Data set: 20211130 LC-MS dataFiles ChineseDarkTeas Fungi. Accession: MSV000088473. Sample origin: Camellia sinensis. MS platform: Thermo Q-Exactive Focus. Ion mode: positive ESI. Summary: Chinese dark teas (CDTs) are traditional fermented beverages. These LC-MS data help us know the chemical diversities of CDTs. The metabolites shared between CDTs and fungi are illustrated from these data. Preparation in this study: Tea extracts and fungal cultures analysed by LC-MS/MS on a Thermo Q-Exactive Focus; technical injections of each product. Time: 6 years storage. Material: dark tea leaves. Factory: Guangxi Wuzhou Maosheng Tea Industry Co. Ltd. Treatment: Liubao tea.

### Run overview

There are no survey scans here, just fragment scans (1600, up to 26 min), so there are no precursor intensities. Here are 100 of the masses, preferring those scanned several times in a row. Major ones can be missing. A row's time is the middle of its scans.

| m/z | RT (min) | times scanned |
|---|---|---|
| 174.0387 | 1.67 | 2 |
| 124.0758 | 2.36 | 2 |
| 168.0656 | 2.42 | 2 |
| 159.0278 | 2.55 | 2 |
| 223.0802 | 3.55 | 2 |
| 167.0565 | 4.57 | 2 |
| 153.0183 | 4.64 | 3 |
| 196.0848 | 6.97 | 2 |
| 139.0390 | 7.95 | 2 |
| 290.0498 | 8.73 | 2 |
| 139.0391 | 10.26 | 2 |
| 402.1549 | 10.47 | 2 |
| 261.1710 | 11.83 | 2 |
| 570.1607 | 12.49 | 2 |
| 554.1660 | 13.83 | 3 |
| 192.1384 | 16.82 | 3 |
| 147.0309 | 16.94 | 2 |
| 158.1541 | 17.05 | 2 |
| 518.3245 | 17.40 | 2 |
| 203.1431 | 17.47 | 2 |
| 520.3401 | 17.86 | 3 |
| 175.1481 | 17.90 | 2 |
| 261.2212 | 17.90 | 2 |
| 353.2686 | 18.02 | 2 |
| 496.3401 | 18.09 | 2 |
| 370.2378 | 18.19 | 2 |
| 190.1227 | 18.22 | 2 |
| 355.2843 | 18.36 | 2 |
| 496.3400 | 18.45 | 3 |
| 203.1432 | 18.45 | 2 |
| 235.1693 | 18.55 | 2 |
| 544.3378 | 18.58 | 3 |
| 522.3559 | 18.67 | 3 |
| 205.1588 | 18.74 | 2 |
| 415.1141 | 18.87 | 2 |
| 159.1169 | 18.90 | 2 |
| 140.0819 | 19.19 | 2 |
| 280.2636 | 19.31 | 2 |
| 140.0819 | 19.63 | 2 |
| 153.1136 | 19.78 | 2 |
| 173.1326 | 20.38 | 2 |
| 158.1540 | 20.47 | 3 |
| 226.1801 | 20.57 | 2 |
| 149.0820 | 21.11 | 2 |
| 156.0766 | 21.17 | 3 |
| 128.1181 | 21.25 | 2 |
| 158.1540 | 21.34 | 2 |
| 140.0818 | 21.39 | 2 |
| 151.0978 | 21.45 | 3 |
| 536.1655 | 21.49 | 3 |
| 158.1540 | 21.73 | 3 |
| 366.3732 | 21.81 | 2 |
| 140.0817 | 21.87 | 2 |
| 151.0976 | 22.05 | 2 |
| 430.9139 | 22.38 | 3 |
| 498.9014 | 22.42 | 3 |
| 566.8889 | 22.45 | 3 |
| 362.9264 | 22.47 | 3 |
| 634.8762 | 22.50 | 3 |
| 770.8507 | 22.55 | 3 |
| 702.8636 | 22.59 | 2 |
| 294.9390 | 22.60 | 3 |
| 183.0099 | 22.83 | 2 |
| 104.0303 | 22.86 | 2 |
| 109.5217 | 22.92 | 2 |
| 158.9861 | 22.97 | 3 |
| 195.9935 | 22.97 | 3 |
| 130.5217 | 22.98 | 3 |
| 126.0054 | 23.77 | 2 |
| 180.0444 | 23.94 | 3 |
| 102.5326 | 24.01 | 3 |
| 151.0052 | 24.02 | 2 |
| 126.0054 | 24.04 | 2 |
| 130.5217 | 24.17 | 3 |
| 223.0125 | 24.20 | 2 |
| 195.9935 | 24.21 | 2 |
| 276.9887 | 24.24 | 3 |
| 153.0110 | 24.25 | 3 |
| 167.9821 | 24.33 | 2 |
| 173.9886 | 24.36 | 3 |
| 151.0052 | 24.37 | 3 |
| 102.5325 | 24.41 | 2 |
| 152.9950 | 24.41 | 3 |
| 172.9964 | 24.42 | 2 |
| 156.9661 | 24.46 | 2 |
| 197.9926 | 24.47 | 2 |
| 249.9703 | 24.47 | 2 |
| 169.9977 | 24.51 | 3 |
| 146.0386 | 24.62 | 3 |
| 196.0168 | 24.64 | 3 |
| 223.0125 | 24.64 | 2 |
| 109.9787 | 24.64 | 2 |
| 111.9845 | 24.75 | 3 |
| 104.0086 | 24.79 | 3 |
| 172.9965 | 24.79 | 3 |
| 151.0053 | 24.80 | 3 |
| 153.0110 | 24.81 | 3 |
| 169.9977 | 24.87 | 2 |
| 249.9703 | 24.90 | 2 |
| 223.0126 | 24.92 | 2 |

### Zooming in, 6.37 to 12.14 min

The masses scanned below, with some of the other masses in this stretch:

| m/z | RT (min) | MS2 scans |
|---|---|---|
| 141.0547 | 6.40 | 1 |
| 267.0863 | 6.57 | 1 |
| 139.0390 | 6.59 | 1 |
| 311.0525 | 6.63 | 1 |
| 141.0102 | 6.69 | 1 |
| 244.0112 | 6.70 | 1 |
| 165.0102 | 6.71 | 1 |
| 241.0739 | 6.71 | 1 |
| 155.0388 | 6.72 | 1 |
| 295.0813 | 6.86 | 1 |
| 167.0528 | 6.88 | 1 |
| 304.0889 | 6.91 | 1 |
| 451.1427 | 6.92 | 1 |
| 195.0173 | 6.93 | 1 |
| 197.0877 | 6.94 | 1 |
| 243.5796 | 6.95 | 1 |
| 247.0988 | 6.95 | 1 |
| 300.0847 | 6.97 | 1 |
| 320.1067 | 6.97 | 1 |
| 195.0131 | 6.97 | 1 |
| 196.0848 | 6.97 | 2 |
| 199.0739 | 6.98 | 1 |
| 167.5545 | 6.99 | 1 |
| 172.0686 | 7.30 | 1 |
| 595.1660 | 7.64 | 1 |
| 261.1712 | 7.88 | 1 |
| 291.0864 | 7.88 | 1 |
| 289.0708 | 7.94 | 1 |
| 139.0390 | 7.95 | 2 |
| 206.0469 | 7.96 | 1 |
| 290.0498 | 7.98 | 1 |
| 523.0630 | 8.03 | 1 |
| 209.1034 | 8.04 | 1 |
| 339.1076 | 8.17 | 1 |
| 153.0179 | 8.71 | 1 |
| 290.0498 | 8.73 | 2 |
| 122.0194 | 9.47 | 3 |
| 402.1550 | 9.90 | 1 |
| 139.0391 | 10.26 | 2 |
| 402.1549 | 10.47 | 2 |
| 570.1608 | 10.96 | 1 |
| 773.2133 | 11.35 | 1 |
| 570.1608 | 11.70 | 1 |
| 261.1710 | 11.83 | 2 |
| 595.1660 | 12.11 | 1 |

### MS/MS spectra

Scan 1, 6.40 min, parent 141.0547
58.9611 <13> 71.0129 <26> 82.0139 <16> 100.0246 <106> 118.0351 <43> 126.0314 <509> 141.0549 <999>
Tentatively Ethyl maltol, CCc1occc(=O)c1O (C7H8O3, [M+H]+). Estimated probability 0.68. Class: Pyrans.
Assigned peaks: m/z 141.0549 precursor | m/z 126.0314 C6H6O3+• | m/z 71.0129 C3H3O2+ (C4H6O lost)
Ranked candidates for C7H8O3 [M+H]+: Ethyl maltol, CCc1occc(=O)c1O: 0.68 | 3-Methoxy-2-methyl-4H-pyran-4-one, COc1c(C)occc1=O: 0.12 | 3-ethyl-5-hydroxypyran-4-one, CCc1cocc(O)c1=O: 0.04 | something else: 0.16

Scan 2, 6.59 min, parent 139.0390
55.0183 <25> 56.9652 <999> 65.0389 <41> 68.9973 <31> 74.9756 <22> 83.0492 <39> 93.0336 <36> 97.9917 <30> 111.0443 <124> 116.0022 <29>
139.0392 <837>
Likely formula C7H6O3 ([M+H]+, ion C7H7O3+). Much of the strong signal is not assigned to this ion.

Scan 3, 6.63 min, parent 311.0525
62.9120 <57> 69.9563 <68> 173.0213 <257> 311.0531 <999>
Likely formula C15H12O6 ([M+Na]+, ion C15H12NaO6+). Another ion of the same compound would help confirm this. Estimated probability 0.89.
Assigned peaks: m/z 311.0531 precursor | m/z 173.0213 C8H6NaO3+

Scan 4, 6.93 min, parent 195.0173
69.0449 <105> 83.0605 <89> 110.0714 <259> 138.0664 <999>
By mass alone: 83.0605 C4H7N2+, 69.0449 C3H5N2+.

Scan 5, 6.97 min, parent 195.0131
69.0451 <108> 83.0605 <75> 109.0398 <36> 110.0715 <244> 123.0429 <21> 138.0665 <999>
No annotation.

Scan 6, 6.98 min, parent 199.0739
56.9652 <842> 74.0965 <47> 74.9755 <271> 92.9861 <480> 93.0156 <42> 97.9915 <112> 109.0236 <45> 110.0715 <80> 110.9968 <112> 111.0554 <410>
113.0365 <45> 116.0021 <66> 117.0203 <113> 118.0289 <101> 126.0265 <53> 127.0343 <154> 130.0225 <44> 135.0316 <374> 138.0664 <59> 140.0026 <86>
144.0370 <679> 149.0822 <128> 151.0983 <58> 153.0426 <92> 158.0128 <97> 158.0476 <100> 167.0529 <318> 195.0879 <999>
By mass alone: 151.0983 C7H11N4+, 149.0822 C7H9N4+, 110.0715 C5H8N3+.

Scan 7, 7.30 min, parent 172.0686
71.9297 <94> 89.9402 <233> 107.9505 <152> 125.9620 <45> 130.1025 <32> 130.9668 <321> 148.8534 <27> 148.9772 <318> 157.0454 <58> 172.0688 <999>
Tentative composition C8H11O4+. The selected precursor is its M+1 isotope peak.

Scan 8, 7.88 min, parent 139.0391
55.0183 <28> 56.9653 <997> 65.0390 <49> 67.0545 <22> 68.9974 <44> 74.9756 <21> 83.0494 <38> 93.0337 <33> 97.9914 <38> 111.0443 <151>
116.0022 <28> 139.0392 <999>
Likely formula C7H6O3 ([M+H]+, ion C7H7O3+).

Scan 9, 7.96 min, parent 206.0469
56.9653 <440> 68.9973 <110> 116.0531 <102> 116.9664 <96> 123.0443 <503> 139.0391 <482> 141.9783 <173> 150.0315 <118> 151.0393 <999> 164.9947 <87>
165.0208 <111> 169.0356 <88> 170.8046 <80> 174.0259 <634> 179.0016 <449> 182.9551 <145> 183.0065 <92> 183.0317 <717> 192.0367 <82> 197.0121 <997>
Likely calcium adduct ion: CaC7H13NO2Na+. Estimated probability 0.56.

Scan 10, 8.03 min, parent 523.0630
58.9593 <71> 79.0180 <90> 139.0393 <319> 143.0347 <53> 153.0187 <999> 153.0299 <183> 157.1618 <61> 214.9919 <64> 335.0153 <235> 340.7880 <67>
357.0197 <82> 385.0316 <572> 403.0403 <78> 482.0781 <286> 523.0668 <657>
By mass alone: 153.0299 C6H5N2O3+, 139.0393 C7H7O3+, 79.0180 C5H3O+.

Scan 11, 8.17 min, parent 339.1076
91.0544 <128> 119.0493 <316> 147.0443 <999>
Tentatively 4-P-Coumaroylquinic acid, O=C(C=Cc1ccc(O)cc1)OC1C(O)CC(O)(C(=O)O)CC1O or a related isomer (C16H18O8, [M+H]+). Estimated probability 0.58.
Assigned peaks: m/z 147.0443 C9H7O2+ | m/z 119.0493 C8H7O+ | m/z 91.0544 C7H7+

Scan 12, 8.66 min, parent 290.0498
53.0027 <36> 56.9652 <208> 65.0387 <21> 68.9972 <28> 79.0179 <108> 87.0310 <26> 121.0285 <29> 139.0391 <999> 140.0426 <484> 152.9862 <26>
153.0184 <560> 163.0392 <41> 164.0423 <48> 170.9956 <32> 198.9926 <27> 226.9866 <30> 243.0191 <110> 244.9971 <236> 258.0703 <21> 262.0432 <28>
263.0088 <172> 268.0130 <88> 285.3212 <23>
By mass alone: 139.0391 C7H7O3+, 79.0179 C5H3O+.

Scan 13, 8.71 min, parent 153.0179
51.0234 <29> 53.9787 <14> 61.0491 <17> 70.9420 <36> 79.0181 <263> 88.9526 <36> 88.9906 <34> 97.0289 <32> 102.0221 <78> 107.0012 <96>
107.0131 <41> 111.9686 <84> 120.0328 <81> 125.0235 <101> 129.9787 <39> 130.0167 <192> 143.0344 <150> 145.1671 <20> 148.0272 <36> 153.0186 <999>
Gallic acid, O=C(O)c1cc(O)c(O)c(O)c1 or a close isomer (C7H6O5, [M+H-H2O]+).

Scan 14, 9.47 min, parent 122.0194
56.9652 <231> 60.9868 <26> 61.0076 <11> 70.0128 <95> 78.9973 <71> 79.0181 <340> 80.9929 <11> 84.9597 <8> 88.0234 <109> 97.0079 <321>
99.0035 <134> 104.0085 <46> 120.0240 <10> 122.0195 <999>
Mass differences fit H2O to 104.0085.

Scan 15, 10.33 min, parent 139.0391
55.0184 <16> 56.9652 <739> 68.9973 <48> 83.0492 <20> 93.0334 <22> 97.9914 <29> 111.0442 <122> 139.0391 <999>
Tentative composition C7H7O3+. A better scan would help confirm this.

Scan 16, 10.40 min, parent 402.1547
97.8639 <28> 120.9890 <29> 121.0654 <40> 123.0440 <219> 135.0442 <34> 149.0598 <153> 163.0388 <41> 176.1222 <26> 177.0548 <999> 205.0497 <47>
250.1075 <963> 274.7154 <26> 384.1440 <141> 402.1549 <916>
Level 3: C21H23NO7 | [M+H]+ | Puerins I-IV or isomer | CCN1C(=O)CCC1c1c(O)cc(O)c2c1OC(c1ccc(O)c(O)c1)C(O)C2. Class: Flavonoids.
Assigned peaks: m/z 402.1549 precursor | m/z 384.1440 C21H22NO6+ (H2O lost) | m/z 250.1075 C13H16NO4+ | m/z 205.0497 C11H9O4+ | m/z 177.0548 C10H9O3+ | m/z 163.0388 C9H7O3+ | m/z 135.0442 C8H7O2+ | m/z 123.0440 C7H7O2+

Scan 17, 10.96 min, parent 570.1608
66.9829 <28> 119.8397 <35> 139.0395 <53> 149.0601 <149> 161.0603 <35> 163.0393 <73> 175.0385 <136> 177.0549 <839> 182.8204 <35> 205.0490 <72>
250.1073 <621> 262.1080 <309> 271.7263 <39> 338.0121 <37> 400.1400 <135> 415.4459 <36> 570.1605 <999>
Purines V-VIII gallate, CCN1C(=O)CCC1c1c(O)cc(O)c2c1OC(c1cc(O)c(O)c(O)c1)C(OC(=O)c1cc(O)c(O)c(O)c1)C2 or a close isomer (C28H27NO12, [M+H]+). Estimated probability 0.93.
Assigned peaks: m/z 570.1605 precursor | m/z 400.1400 C21H22NO7+ | m/z 262.1080 C14H16NO4+ | m/z 250.1073 C13H16NO4+ | m/z 205.0490 C11H9O4+ | m/z 177.0549 C10H9O3+ | m/z 175.0385 C10H7O3+ | m/z 163.0393 C9H7O3+ | m/z 161.0603 C10H9O2+ | m/z 149.0601 C9H9O2+ | m/z 139.0395 C7H7O3+
Ranked candidates for C28H27NO12 [M+H]+: Purines V-VIII gallate, CCN1C(=O)CCC1c1c(O)cc(O)c2c1OC(c1cc(O)c(O)c(O)c1)C(OC(=O)c1cc(O)c(O)c(O)c1)C2: 0.19 | something else: 0.81

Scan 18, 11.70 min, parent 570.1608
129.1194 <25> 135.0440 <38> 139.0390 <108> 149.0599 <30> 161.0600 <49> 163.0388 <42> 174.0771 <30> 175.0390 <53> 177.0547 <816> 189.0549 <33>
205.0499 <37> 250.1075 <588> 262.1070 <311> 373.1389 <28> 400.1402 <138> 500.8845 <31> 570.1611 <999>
Purines V-VIII gallate, CCN1C(=O)CCC1c1c(O)cc(O)c2c1OC(c1cc(O)c(O)c(O)c1)C(OC(=O)c1cc(O)c(O)c(O)c1)C2 or a close isomer (C28H27NO12, [M+H]+). Estimated probability 0.93. Class: Flavonoids.
Assigned peaks: m/z 570.1611 precursor | m/z 400.1402 C21H22NO7+ | m/z 262.1070 C14H16NO4+ | m/z 250.1075 C13H16NO4+ | m/z 205.0499 C11H9O4+ | m/z 189.0549 C11H9O3+ | m/z 177.0547 C10H9O3+ | m/z 175.0390 C10H7O3+ | m/z 163.0388 C9H7O3+ | m/z 161.0600 C10H9O2+ | m/z 139.0390 C7H7O3+ | m/z 135.0440 C8H7O2+
Ranked candidates for C28H27NO12 [M+H]+: Purines V-VIII gallate, CCN1C(=O)CCC1c1c(O)cc(O)c2c1OC(c1cc(O)c(O)c(O)c1)C(OC(=O)c1cc(O)c(O)c(O)c1)C2: 0.19 | something else: 0.81

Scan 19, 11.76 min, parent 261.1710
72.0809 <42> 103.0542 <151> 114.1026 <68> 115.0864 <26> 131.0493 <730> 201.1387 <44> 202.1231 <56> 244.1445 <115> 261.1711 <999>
Likely formula C14H20N4O ([M+H]+, ion C14H21N4O+). Estimated probability 0.99. Class: Cinnamic acids and derivatives.
Assigned peaks: m/z 261.1711 precursor | m/z 244.1445 C14H18N3O+ (NH3 lost) | m/z 202.1231 C13H16NO+ (CH5N3 lost) | m/z 201.1387 C13H17N2+ (CH4N2O lost) | m/z 131.0493 C9H7O+ | m/z 114.1026 C5H12N3+ | m/z 103.0542 C8H7+ | m/z 72.0809 C4H10N+
Ranked candidates for C14H20N4O [M+H]+: N-[4-(diaminomethylideneamino)butyl]-3-phenylprop-2-enamide, N=C(N)NCCCCNC(=O)C=Cc1ccccc1 (in silico): 0.23 | something else: 0.77

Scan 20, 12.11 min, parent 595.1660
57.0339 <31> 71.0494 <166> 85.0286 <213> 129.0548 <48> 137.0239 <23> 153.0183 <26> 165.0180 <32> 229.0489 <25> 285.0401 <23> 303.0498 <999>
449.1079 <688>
Quercetin-3,7-O-alpha-L-dirhamnopyranoside, C27H30O15, [M+H]+, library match (level 2). SMILES CC1OC(Oc2cc(O)c3c(=O)c(OC4OC(C)C(O)C(O)C4O)c(-c4ccc(O)c(O)c4)oc3c2)C(O)C(O)C1O Stereochemistry is not determined. Compound class: Phenylpropanoids and polyketides / Flavonoids.
Assigned peaks: m/z 449.1079 C21H21O11+ | m/z 303.0498 C15H11O7+ | m/z 129.0548 C6H9O3+ | m/z 85.0286 C4H5O2+ | m/z 71.0494 C4H7O+

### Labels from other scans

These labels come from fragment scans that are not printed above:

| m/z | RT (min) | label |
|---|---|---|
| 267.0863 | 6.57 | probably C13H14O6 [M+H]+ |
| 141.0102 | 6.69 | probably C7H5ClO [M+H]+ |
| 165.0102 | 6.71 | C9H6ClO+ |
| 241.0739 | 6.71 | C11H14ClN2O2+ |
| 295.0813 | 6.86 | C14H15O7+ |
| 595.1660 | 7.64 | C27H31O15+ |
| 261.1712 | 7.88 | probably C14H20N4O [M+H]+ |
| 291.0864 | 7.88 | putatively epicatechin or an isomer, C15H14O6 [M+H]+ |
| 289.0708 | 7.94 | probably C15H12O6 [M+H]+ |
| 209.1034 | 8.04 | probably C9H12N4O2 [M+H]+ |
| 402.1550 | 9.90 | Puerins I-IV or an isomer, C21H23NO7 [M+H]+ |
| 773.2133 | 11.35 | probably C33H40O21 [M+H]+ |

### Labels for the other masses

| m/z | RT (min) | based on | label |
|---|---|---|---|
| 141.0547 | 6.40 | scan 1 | tentatively Ethyl maltol, C7H8O3 [M+H]+ |
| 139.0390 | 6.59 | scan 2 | probably C7H6O3 [M+H]+ (the spectrum may be mixed) |
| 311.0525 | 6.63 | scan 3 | probably C15H12O6 [M+Na]+ |
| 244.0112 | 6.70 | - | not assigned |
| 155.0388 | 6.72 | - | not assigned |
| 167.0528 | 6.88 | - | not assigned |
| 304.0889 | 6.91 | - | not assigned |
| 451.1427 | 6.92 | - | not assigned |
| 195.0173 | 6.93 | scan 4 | not assigned |
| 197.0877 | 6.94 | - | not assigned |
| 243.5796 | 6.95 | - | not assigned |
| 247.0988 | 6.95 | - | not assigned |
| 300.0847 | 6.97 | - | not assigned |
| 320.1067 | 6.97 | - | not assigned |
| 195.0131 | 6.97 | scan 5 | not assigned |
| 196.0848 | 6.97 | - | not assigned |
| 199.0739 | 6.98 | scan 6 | not assigned |
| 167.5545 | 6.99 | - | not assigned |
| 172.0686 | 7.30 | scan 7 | perhaps an isotope peak of C8H11O4+ |
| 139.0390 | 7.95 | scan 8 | probably C7H6O3 [M+H]+ |
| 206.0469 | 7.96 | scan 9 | probably a calcium adduct ion |
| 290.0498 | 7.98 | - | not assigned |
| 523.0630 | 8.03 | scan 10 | not assigned |
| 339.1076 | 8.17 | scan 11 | tentatively 4-P-Coumaroylquinic acid or an isomer, C16H18O8 [M+H]+ |
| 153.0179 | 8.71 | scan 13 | likely Gallic acid or an isomer, C7H6O5 [M+H-H2O]+ |
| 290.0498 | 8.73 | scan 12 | not assigned |
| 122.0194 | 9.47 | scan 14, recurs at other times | not assigned (perhaps background, or a peak's tail) |
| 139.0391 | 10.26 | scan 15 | tentatively C7H7O3+ |
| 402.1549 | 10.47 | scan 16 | tentatively Puerins I-IV or an isomer, C21H23NO7 [M+H]+ |
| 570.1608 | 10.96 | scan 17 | Purines V-VIII gallate or an isomer, C28H27NO12 [M+H]+ |
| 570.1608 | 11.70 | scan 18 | Purines V-VIII gallate or an isomer, C28H27NO12 [M+H]+ |
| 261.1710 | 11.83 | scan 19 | probably C14H20N4O [M+H]+ |
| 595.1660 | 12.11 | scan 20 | putatively Quercetin-3,7-O-alpha-L-dirhamnopyranoside or an isomer, C27H30O15 [M+H]+ |